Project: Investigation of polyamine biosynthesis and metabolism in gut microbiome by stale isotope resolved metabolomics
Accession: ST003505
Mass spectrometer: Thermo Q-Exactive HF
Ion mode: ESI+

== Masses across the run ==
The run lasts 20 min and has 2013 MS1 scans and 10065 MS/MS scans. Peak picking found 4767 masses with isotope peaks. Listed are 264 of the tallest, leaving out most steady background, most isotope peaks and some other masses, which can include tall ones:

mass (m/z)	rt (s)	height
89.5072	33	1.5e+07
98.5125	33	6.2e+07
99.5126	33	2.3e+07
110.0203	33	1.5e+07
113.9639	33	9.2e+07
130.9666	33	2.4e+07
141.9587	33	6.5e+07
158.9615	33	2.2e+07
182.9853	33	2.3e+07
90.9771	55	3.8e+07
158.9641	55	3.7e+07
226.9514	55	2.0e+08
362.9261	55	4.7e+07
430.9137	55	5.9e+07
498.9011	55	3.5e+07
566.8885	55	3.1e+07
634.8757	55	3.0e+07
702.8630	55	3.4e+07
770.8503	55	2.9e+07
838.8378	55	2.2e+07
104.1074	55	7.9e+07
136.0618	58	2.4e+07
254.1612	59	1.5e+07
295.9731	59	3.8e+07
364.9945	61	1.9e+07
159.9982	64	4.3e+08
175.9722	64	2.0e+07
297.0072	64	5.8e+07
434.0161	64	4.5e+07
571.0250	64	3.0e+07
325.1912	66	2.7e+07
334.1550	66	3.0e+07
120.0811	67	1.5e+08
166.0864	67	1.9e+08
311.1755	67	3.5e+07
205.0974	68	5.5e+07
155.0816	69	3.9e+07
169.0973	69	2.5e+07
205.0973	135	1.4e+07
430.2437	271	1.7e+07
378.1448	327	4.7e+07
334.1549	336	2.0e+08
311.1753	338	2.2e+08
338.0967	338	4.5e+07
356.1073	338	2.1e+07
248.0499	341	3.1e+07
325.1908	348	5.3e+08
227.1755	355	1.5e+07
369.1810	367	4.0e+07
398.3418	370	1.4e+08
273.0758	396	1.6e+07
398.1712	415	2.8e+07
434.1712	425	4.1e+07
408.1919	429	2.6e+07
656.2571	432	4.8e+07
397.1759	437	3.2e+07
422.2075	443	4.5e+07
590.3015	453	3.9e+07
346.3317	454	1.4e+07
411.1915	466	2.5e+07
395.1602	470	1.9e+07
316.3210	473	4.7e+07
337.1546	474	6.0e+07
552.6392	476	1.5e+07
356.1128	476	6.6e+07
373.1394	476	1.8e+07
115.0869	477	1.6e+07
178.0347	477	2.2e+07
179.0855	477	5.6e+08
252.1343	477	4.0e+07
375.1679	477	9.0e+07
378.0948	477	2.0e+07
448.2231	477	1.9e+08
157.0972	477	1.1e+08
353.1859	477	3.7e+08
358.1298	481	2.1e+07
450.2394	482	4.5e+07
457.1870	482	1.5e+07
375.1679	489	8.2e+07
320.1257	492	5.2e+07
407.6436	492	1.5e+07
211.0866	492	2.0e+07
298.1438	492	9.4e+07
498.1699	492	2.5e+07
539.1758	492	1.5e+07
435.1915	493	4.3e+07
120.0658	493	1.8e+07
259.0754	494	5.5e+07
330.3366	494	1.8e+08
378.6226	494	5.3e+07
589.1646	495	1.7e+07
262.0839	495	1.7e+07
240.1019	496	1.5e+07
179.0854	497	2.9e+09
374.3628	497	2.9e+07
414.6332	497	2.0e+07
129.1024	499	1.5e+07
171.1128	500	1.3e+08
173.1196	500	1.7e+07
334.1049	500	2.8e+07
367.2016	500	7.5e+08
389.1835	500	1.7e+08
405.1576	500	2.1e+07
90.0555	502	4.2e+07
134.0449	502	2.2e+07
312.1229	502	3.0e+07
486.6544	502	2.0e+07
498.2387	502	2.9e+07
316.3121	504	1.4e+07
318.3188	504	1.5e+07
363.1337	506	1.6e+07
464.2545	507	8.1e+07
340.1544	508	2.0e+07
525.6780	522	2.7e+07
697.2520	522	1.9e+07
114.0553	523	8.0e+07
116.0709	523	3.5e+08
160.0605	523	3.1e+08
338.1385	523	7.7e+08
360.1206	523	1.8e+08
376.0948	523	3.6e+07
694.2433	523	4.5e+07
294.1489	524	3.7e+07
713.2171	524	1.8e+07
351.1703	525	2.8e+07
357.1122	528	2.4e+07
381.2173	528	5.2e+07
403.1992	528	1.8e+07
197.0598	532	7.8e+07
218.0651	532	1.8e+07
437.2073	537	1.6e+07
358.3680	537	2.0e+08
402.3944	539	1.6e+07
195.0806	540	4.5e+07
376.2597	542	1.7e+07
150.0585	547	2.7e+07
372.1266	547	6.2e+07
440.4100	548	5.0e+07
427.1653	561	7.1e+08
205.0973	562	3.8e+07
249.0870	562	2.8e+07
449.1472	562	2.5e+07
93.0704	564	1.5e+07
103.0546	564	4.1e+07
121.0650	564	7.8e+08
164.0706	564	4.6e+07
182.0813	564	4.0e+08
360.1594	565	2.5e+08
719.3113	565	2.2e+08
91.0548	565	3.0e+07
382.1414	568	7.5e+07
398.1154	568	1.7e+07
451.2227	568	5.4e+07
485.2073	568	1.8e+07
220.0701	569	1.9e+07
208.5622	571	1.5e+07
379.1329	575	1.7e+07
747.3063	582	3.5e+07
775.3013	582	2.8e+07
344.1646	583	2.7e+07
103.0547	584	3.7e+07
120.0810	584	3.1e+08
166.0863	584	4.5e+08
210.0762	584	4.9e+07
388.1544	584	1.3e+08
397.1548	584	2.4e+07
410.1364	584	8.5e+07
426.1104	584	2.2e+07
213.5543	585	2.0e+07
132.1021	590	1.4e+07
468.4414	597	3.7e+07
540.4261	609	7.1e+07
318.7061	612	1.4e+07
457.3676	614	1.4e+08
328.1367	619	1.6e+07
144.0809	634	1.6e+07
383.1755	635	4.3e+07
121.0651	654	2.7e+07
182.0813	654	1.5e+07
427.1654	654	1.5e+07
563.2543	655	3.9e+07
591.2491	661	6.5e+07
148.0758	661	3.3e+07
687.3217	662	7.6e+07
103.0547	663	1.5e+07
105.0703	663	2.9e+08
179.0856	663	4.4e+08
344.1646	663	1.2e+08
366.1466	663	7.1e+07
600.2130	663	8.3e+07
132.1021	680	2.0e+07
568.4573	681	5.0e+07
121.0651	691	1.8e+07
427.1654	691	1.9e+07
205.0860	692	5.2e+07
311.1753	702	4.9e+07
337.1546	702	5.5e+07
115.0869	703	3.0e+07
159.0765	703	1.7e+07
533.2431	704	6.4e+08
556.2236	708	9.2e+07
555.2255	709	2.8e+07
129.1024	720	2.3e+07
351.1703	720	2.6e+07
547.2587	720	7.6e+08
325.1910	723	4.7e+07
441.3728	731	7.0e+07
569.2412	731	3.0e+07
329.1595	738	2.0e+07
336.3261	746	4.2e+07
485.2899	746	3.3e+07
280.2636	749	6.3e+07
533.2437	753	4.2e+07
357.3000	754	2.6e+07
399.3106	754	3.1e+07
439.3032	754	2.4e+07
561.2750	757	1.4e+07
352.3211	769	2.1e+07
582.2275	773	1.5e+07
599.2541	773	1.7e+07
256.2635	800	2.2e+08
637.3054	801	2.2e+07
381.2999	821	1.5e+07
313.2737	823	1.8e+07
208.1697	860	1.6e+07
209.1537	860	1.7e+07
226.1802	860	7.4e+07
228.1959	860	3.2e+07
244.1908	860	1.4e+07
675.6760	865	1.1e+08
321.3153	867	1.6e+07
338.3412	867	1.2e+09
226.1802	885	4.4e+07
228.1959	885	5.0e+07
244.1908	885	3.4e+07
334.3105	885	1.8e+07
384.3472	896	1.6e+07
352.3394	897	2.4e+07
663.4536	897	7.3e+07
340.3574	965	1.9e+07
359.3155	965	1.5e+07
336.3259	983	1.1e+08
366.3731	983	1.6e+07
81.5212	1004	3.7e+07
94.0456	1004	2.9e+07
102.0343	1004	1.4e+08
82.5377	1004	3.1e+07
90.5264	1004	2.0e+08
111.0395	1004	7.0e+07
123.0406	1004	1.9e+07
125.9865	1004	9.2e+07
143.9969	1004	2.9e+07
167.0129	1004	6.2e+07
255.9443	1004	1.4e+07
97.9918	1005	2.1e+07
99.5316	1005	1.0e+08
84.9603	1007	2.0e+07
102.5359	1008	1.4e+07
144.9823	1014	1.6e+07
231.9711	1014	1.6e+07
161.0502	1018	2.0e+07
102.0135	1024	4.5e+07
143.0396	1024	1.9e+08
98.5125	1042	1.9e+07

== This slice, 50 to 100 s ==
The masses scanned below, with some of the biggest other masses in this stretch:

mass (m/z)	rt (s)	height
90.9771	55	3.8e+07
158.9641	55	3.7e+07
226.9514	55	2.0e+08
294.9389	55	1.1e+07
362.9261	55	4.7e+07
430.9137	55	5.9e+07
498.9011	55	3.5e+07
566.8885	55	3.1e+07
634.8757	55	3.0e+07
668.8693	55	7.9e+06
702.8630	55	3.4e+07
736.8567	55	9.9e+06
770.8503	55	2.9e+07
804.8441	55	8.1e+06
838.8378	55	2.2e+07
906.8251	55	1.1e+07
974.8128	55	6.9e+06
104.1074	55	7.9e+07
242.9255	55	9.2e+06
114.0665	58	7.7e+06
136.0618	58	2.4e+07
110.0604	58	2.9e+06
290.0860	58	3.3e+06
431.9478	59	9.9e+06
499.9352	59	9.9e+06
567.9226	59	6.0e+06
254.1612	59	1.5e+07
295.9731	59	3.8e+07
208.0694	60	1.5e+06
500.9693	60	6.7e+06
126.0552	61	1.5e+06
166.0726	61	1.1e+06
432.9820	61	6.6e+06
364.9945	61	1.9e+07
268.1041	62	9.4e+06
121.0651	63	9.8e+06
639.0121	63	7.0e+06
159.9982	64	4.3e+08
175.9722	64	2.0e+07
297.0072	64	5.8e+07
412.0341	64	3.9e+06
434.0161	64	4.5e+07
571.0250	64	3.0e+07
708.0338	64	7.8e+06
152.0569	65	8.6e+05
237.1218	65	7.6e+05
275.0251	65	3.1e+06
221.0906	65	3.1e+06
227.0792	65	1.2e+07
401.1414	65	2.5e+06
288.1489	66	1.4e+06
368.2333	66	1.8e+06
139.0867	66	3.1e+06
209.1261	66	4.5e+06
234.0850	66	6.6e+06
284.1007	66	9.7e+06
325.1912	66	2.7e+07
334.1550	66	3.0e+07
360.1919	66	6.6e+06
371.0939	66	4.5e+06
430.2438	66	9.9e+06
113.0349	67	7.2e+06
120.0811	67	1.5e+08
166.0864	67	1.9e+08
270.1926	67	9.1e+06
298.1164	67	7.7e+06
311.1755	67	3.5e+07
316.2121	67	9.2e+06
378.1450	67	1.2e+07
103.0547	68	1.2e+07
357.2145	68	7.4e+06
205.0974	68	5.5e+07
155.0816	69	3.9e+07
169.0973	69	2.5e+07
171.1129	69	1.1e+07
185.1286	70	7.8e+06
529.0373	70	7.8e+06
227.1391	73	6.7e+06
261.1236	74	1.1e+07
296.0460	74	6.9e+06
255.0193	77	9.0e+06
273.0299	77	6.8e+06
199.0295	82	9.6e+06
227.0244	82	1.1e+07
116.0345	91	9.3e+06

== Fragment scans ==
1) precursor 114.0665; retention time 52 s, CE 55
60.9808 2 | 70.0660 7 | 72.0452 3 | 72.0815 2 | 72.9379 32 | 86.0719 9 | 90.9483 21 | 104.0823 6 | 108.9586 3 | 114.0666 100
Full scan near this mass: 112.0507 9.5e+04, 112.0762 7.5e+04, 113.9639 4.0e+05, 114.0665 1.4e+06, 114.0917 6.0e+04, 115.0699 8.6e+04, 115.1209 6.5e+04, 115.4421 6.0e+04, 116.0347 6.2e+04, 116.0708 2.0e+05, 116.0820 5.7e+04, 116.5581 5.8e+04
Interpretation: [M+H]+ of C4H7N3O; best candidate, uncertain: Creatinine, CN1CC(=O)NC1=N.

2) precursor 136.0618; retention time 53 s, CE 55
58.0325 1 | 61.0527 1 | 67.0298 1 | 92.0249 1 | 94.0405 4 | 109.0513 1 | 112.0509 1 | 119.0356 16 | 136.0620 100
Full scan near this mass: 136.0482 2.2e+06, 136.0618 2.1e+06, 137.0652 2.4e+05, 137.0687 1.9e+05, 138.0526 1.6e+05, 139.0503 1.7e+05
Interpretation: Ion formula C5H6N5+; adduct and structure open. Confidence 1.00. Likely class: Imidazopyrimidines.
Peaks: 136.0620: C5H6N5+ precursor; 119.0356: C5H3N4+; 109.0513: C4H5N4+; 94.0405: C4H4N3+; 92.0249: C4H2N3+

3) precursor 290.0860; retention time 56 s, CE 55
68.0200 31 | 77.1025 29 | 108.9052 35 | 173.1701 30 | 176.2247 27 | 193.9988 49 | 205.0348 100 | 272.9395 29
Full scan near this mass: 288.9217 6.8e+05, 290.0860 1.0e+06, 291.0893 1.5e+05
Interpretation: Ion formula C10H13N5NaO4+; adduct and structure open. This ion alone may not settle the call. Some main peaks are unassigned, so the spectrum may be mixed.

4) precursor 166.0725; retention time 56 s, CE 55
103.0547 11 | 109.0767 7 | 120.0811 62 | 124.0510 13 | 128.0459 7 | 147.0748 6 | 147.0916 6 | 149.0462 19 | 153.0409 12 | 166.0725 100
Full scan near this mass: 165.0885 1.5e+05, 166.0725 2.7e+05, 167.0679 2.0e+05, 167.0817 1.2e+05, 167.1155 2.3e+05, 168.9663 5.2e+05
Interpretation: Best ion formula, uncertain: C6H8N5O+. This spectrum alone may not be enough to confirm it.

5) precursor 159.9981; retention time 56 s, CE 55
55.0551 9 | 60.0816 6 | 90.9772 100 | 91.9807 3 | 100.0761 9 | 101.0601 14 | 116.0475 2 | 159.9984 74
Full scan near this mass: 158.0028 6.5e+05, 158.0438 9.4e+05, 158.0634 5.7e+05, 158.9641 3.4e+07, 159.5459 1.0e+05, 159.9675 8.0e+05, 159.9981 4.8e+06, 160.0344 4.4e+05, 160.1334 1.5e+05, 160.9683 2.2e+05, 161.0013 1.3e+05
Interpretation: Not annotated.

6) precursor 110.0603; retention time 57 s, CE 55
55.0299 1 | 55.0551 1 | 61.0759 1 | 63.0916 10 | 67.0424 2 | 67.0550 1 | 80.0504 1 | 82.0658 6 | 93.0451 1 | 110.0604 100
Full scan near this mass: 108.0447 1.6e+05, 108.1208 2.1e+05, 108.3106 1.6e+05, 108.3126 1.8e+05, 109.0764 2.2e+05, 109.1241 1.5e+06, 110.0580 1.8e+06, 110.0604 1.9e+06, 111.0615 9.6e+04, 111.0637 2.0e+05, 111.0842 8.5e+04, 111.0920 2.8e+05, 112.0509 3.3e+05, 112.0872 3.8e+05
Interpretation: Ion C6H8NO+, likely [M+H]+ of C6H7NO; structure open.

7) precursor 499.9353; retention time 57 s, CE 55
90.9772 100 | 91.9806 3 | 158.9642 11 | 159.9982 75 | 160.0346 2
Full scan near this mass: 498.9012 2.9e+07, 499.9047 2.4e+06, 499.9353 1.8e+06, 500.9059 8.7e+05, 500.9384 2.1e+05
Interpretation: Reads as inorganic or metal-containing ion. Confidence 0.80. The spectrum may be mixed.

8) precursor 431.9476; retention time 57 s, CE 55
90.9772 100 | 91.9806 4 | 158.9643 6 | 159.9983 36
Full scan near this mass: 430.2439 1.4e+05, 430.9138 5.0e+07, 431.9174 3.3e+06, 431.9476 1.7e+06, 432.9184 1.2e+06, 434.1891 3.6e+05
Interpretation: Reads as inorganic or metal-containing ion. Confidence 0.80. The spectrum may be mixed.

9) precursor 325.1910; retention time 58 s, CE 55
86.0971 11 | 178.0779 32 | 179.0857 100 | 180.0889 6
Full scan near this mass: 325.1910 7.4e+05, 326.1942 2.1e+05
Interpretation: Ion formula C20H25N2O2+; adduct and structure open. Confidence 1.00. Likely class: Fluorenes.
Peaks: 179.0857: C14H11+; 178.0779: C14H10+•; 86.0971: C5H12N+

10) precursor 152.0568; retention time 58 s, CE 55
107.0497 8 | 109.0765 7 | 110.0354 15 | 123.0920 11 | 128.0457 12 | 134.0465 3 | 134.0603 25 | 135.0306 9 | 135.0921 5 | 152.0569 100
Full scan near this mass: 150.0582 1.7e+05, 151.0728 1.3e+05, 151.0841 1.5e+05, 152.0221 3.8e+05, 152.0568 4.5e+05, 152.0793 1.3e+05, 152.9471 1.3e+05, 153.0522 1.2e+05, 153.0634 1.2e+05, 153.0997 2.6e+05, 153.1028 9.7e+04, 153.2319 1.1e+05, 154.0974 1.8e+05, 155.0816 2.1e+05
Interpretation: Ion formula C5H6N5O+; adduct and structure open. The spectrum may be mixed.

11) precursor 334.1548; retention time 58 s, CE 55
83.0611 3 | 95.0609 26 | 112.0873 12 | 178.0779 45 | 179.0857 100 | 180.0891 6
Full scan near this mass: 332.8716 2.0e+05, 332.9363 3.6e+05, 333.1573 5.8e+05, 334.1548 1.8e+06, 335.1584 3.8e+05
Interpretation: Ion C20H20N3O2+, likely [M+H]+ of C20H19N3O2; structure open. Confidence 0.99. Likely class: Fluorenes.
Peaks: 179.0857: C14H11+; 178.0779: C14H10+•; 112.0873: C5H10N3+; 95.0609: C5H7N2+

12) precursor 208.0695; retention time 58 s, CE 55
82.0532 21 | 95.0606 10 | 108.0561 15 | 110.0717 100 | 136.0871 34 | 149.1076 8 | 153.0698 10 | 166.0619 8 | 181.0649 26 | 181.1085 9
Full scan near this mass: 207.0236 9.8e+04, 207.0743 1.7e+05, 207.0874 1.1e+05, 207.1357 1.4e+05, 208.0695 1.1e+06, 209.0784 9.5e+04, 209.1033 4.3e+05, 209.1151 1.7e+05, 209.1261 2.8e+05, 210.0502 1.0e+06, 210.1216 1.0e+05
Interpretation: Small ions: 136.0871 C7H10N3+, 110.0717 C5H8N3+, 108.0561 C5H6N3+, 95.0606 C5H7N2+. Often a marker: 110.0717 (histidine immonium); isomers are possible. Formula candidates: C7H11N3NaO3+, score 0.08.

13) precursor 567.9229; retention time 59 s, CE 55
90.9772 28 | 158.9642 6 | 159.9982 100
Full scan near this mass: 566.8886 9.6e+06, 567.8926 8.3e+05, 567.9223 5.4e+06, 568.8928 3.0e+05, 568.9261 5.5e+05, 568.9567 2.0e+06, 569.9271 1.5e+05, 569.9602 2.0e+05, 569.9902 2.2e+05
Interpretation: Reads as inorganic or metal-containing ion. Confidence 0.80.

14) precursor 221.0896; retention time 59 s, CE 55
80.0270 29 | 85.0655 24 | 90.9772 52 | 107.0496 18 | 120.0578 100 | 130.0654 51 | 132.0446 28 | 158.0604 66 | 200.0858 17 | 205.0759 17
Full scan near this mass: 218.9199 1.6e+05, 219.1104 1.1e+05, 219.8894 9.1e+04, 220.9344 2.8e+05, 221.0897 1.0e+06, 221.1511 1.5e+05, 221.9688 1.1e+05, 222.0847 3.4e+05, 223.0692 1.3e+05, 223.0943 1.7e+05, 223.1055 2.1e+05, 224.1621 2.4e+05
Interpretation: Small ions: 107.0496 C7H7O+, 85.0655 C5H9O+.

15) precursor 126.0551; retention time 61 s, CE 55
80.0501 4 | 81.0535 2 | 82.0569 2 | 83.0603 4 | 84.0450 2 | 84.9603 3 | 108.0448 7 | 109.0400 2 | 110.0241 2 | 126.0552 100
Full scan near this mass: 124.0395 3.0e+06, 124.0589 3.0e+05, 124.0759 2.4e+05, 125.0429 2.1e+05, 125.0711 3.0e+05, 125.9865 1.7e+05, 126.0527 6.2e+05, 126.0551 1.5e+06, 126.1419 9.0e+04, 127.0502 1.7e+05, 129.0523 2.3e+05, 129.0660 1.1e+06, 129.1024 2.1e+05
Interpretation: Ion C6H8NO2+, likely [M+H]+ of C6H7NO2; structure open.

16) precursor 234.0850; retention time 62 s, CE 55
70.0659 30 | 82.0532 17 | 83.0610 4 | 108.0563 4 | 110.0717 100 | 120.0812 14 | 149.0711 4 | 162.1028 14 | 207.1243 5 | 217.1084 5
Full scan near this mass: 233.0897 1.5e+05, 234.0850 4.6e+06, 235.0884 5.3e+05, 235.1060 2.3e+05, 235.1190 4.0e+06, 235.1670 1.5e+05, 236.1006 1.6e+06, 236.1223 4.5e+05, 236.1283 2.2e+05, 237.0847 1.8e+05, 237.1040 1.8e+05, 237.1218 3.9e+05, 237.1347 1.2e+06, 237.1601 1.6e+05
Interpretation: Ion C9H13N3NaO3+, likely [M+Na]+ of C9H13N3O3; structure open. This ion alone may not settle the call. Confidence 0.79.
Peaks: 120.0812: C8H10N+; 110.0717: C5H8N3+; 108.0563: C5H6N3+; 70.0659: C4H8N+

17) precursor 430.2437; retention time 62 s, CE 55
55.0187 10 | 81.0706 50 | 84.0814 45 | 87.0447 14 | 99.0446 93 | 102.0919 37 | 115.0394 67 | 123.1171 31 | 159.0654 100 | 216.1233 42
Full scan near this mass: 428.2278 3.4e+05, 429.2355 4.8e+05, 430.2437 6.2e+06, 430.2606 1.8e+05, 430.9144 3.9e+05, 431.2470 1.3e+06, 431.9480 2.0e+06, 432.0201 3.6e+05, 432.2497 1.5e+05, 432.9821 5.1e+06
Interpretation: [M+H]+ of C21H35NO8; a weak lead is COC(=O)CCC(=O)OCCN1C(C)(C)CC(OC(=O)CCC(=O)OC)CC1(C)C or something close to it. Confidence 0.52.
Peaks: 216.1233: C10H18NO4+; 159.0654: C7H11O4+; 123.1171: C9H15+; 115.0394: C5H7O3+; 102.0919: C5H12NO+; 99.0446: C5H7O2+; 87.0447: C4H7O2+; 84.0814: C5H10N+; 81.0706: C6H9+; 55.0187: C3H3O+
Structure candidates for C21H35NO8 [M+H]+, most likely first: COC(=O)CCC(=O)OCCN1C(C)(C)CC(OC(=O)CCC(=O)OC)CC1(C)C, p=44%; not listed, p=56%

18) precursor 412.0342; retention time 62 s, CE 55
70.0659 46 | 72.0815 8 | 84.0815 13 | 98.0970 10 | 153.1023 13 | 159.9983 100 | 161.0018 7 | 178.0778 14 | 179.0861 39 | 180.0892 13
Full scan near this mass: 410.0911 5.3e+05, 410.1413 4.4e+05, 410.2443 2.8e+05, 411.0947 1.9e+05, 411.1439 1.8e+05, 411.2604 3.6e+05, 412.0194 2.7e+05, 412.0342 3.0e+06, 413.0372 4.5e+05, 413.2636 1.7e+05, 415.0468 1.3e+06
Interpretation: Small ions: 98.0970 C6H12N+, 84.0815 C5H10N+, 72.0815 C4H10N+, 70.0659 C4H8N+. Often a marker: 70.0659 (proline immonium); isomers are possible.

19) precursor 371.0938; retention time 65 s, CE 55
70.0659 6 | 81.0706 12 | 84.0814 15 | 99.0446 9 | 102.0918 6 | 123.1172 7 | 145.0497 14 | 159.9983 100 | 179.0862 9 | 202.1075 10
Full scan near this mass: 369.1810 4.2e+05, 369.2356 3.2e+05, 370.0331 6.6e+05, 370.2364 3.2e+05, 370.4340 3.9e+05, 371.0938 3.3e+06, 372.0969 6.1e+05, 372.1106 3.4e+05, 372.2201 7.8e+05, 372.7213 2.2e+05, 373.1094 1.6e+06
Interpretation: Small ions: 123.1172 C9H15+, 102.0918 C5H12NO+, 99.0446 C5H7O2+, 84.0814 C5H10N+, 81.0706 C6H9+, 70.0659 C4H8N+. Often a marker: 84.0814 (lysine or pipecolate immonium); isomers are possible.

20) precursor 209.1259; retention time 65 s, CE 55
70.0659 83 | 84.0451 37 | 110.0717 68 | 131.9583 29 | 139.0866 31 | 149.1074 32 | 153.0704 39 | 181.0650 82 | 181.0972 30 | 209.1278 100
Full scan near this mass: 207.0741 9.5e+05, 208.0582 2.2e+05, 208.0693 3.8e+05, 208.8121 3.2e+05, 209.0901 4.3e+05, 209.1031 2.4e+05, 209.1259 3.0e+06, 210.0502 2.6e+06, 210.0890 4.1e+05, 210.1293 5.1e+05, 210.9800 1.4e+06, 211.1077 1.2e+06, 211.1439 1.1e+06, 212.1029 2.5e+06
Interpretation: Small ions: 84.0451 C4H6NO+, 70.0659 C4H8N+. Often a marker: 84.0451 (glutamate or glutamine fragment), 70.0659 (proline immonium); isomers are possible.

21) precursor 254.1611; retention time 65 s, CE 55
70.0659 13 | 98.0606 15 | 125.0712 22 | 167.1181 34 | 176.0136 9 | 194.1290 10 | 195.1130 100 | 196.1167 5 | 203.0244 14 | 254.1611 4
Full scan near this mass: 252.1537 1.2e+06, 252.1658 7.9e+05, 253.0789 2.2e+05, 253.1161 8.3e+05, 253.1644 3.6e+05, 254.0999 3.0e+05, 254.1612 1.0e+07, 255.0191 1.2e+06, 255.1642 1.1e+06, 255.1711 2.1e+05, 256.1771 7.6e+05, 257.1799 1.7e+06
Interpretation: [M+H]+ of C11H19N5O2; a weak lead is Verpacamide A, NC(N)=NCCCC1NC(=O)C2CCCN2C1=O or something close to it. Confidence 0.57. Likely class: Carboxylic acids and derivatives.
Peaks: 254.1611: C11H20N5O2+ precursor; 195.1130: C10H15N2O2+; 194.1290: C10H16N3O+; 167.1181: C9H15N2O+; 125.0712: C6H9N2O+; 98.0606: C5H8NO+; 70.0659: C4H8N+

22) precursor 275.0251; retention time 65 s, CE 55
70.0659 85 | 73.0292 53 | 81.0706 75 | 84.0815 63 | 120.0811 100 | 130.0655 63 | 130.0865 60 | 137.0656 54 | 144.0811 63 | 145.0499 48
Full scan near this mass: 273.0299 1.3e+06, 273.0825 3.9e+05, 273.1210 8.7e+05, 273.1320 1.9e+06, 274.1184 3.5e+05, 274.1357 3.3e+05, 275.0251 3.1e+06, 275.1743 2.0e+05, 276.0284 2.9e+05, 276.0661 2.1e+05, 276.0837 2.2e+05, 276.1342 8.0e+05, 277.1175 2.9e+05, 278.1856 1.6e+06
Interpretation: Small ions: 73.0292 C3H5O2+, 70.0659 C4H8N+. Often a marker: 70.0659 (proline immonium); isomers are possible. Formula candidates: C10H12ClN2O3S+, score 0.13.

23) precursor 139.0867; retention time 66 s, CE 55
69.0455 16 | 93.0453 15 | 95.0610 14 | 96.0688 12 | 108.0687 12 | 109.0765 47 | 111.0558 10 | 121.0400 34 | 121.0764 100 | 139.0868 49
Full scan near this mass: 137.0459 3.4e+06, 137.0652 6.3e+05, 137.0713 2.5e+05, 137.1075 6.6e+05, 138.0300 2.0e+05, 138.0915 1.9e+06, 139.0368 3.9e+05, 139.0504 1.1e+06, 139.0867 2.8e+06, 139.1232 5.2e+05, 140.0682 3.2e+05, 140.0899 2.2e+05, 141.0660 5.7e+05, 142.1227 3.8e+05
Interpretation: Ion C7H11N2O+, likely [M+H]+ of C7H10N2O; structure open. Confidence 0.92.
Peaks: 139.0868: C7H11N2O+ precursor; 121.0764: C7H9N2+; 111.0558: C5H7N2O+; 109.0765: C6H9N2+; 108.0687: C6H8N2+•; 95.0610: C5H7N2+; 93.0453: C5H5N2+; 69.0455: C3H5N2+

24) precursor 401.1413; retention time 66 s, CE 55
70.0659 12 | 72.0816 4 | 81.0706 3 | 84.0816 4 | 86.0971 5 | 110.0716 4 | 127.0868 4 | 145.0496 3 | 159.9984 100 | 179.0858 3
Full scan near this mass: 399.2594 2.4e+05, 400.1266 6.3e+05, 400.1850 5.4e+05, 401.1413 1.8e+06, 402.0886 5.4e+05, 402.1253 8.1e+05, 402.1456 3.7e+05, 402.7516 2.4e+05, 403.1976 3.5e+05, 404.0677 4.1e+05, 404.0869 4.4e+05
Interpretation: No annotation.

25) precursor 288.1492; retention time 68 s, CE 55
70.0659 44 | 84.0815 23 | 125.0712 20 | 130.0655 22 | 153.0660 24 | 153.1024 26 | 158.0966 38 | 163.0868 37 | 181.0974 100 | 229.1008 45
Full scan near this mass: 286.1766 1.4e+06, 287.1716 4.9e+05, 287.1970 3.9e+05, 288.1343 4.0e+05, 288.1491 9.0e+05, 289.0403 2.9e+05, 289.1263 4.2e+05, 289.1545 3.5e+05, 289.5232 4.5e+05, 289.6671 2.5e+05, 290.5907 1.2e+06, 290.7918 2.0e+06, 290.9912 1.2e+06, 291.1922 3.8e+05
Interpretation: Small ions: 158.0966 C11H12N+, 153.1024 C8H13N2O+, 153.0660 C7H9N2O2+, 130.0655 C9H8N+, 125.0712 C6H9N2O+, 84.0815 C5H10N+, 70.0659 C4H8N+. Often a marker: 130.0655 (indole methylene), 84.0815 (lysine or pipecolate immonium), 70.0659 (proline immonium); isomers are possible.

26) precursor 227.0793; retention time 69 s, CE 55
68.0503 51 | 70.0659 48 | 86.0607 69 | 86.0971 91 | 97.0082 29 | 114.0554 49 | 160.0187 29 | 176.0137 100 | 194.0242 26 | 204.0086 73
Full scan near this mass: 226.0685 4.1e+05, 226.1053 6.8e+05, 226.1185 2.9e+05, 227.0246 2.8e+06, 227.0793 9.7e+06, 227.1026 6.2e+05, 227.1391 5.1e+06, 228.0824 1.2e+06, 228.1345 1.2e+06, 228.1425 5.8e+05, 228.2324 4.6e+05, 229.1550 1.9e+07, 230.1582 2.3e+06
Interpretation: Ion formula C11H12N2NaO2+; adduct and structure open. This ion alone may not settle the call.

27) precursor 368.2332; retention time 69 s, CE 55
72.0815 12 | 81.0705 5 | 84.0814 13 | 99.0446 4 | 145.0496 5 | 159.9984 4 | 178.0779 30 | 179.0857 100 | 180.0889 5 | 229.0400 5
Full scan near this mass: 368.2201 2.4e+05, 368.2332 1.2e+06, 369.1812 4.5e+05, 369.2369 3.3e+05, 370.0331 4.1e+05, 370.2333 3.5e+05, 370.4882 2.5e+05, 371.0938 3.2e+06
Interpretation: Best ion formula, uncertain: C22H30N3O2+. Confidence 0.68. Likely class: Fluorenes.
Peaks: 179.0857: C14H11+; 178.0779: C14H10+•; 84.0814: C5H10N+; 81.0705: C6H9+; 72.0815: C4H10N+
Structure candidates for C22H29N3O2 [M+H]+, most likely first: NCCCCN(CCCN)C(=O)OCC1c2ccccc2-c2ccccc21, p=10%; NCCCNCCCCNC(=O)OCC1c2ccccc2-c2ccccc21 (in silico), p=9%; NCCCCNCCCNC(=O)OCC1c2ccccc2-c2ccccc21 (in silico), p=4%; not listed, p=77%

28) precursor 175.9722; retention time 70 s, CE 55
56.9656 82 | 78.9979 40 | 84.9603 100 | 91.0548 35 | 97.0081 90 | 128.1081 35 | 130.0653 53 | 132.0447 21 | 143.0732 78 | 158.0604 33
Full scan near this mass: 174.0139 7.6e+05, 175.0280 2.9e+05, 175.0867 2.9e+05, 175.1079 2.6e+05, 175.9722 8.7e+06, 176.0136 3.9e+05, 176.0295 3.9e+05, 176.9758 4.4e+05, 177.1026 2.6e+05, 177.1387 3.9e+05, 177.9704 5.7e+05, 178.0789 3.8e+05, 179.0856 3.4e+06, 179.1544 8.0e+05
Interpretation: No confident match or formula.

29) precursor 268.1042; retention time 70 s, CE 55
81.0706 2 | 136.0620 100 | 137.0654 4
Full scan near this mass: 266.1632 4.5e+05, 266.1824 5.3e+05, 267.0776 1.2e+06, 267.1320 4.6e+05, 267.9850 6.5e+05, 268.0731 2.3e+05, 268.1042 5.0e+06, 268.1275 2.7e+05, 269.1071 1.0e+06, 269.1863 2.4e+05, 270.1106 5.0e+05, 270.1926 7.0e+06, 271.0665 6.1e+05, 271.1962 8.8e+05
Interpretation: [M+H]+ of C10H13N5O4: Adenosine, Nc1ncnc2c1ncn2C1OC(CO)C(O)C1O. Confidence 0.91. Likely class: Purine nucleosides.
Peaks: 136.0620: C5H6N5+ protonated adenine
Structure candidates for C10H13N5O4 [M+H]+, most likely first: Adenosine, Nc1ncnc2c1ncn2C1OC(CO)C(O)C1O, p=91%; not listed, p=9%

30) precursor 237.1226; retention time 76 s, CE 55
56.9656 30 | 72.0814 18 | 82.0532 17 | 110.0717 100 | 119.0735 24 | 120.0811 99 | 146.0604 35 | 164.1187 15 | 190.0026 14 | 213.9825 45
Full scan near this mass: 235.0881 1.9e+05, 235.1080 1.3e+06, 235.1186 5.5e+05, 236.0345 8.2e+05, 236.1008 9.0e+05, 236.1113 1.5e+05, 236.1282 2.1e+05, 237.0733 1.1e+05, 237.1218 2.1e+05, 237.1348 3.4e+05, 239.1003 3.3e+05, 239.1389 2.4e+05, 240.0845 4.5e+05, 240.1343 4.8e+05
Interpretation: Neutral losses: C3H9NO2 to 146.0604. Small ions: 164.1187 C9H14N3+, 120.0811 C8H10N+, 72.0814 C4H10N+. Often a marker: 120.0811 (phenylalanine immonium); isomers are possible. The spectrum may be mixed.

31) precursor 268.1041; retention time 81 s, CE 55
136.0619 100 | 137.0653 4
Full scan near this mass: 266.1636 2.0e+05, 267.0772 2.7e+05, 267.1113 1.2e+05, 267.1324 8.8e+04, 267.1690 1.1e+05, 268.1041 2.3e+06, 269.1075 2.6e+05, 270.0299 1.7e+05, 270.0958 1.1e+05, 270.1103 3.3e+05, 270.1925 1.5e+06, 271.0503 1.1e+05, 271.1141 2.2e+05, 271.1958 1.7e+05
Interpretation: [M+H]+ of C10H13N5O4: Adenosine, Nc1ncnc2c1ncn2C1OC(CO)C(O)C1O. Confidence 0.92. Likely class: Purine nucleosides.
Peaks: 136.0619: C5H6N5+ protonated adenine
Structure candidates for C10H13N5O4 [M+H]+, most likely first: Adenosine, Nc1ncnc2c1ncn2C1OC(CO)C(O)C1O, p=92%; not listed, p=8%

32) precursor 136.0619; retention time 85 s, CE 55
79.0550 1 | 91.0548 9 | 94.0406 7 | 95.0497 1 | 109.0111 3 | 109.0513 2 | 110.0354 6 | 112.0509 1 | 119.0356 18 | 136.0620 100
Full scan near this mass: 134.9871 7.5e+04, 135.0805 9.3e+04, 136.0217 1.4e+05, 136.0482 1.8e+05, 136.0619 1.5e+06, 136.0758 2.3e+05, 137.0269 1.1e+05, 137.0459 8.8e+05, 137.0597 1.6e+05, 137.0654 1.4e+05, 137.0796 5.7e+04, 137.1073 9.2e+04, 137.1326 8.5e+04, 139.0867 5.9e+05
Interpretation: Ion formula C5H6N5+; adduct and structure open. Confidence 1.00. Likely class: Imidazopyrimidines.
Peaks: 136.0620: C5H6N5+ precursor; 119.0356: C5H3N4+; 109.0513: C4H5N4+; 94.0406: C4H4N3+

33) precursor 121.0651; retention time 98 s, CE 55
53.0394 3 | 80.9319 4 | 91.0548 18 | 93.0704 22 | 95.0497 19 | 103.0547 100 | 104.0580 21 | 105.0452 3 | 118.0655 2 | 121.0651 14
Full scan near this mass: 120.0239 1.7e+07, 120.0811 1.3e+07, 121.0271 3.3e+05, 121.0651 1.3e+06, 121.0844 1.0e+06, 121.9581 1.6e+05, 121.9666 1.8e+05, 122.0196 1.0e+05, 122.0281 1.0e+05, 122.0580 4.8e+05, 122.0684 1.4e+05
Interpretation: Ion formula C8H9O+; adduct and structure open. Confidence 0.99. Likely class: Benzene and substituted derivatives.
Peaks: 121.0651: C8H9O+ precursor; 103.0547: C8H7+; 95.0497: C6H7O+; 93.0704: C7H9+; 91.0548: C7H7+

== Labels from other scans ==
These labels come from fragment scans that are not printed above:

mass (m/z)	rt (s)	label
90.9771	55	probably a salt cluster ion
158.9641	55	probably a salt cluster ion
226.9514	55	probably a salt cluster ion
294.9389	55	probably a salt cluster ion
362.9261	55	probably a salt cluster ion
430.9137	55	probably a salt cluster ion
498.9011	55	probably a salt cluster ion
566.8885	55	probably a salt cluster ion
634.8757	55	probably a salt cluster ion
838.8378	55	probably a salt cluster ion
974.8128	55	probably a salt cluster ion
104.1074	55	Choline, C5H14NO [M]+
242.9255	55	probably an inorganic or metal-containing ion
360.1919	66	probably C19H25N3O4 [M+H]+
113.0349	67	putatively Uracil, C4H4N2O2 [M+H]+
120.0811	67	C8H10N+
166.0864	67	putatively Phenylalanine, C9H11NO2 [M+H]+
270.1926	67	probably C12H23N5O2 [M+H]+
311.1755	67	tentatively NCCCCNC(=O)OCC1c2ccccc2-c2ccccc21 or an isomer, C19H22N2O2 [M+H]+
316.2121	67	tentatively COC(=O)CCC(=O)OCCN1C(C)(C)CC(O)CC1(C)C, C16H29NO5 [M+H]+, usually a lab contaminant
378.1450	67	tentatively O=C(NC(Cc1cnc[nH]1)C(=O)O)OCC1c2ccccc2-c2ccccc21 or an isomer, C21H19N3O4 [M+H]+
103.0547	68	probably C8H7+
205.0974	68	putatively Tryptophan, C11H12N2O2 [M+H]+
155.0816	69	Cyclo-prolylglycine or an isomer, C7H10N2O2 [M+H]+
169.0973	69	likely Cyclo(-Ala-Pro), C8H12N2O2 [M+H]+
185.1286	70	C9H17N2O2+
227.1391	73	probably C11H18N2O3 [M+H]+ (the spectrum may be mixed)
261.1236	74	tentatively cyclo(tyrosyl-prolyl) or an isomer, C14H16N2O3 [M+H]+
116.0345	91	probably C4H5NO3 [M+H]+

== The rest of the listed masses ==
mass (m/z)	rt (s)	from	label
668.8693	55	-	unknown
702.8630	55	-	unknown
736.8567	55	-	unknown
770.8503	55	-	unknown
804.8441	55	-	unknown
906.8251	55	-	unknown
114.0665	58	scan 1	tentatively Creatinine, C4H7N3O [M+H]+
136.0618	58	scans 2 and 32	C5H6N5+
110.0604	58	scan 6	probably C6H7NO [M+H]+
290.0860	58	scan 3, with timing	probably [M+Na]+ of the molecule that gives 268.1041 (Adenosine)
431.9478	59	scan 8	probably an inorganic or metal-containing ion
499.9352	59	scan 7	probably an inorganic or metal-containing ion
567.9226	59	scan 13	probably an inorganic or metal-containing ion
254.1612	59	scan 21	tentatively Verpacamide A or an isomer, C11H19N5O2 [M+H]+
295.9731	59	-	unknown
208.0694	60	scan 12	unknown
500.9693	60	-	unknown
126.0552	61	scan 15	probably C6H7NO2 [M+H]+
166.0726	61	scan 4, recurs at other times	tentatively C6H8N5O+ (perhaps background, or a peak's tail)
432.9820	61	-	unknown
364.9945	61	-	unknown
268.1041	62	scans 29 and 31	Adenosine, C10H13N5O4 [M+H]+
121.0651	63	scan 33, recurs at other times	C8H9O+ (perhaps background, or a peak's tail)
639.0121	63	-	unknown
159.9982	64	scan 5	unknown
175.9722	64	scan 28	unknown
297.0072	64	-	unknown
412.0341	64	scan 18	unknown
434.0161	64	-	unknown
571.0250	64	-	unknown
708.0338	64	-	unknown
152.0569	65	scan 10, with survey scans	probably an isotope peak of 150.0584, and not the ion that its scan alone suggests
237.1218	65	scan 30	unknown
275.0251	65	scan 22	unknown
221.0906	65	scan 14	unknown
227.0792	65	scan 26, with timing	probably [M+Na]+ of the molecule that gives 205.0974 (putatively Tryptophan)
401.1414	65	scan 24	unknown
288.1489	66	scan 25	unknown
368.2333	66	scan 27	tentatively C22H30N3O2+
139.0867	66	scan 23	probably C7H10N2O [M+H]+
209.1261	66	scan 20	unknown
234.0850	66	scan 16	probably C9H13N3O3 [M+Na]+
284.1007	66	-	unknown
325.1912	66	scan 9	C20H25N2O2+
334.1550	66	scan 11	probably C20H19N3O2 [M+H]+
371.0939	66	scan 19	unknown
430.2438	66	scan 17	tentatively COC(=O)CCC(=O)OCCN1C(C)(C)CC(OC(=O)CCC(=O)OC)CC1(C)C or an isomer, C21H35NO8 [M+H]+, usually a lab contaminant
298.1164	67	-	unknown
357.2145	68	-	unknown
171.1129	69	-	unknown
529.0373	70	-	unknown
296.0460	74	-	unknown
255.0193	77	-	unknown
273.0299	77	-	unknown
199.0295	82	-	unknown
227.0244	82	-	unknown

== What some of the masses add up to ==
- At 62 s, 2 masses probably come from one molecule, Adenosine (C10H13N5O4): 268.1041 [M+H]+ and 290.0860 [M+Na]+.
- At 68 s, 2 masses probably come from one molecule, putatively Tryptophan (C11H12N2O2): 205.0974 [M+H]+ and 227.0792 [M+Na]+.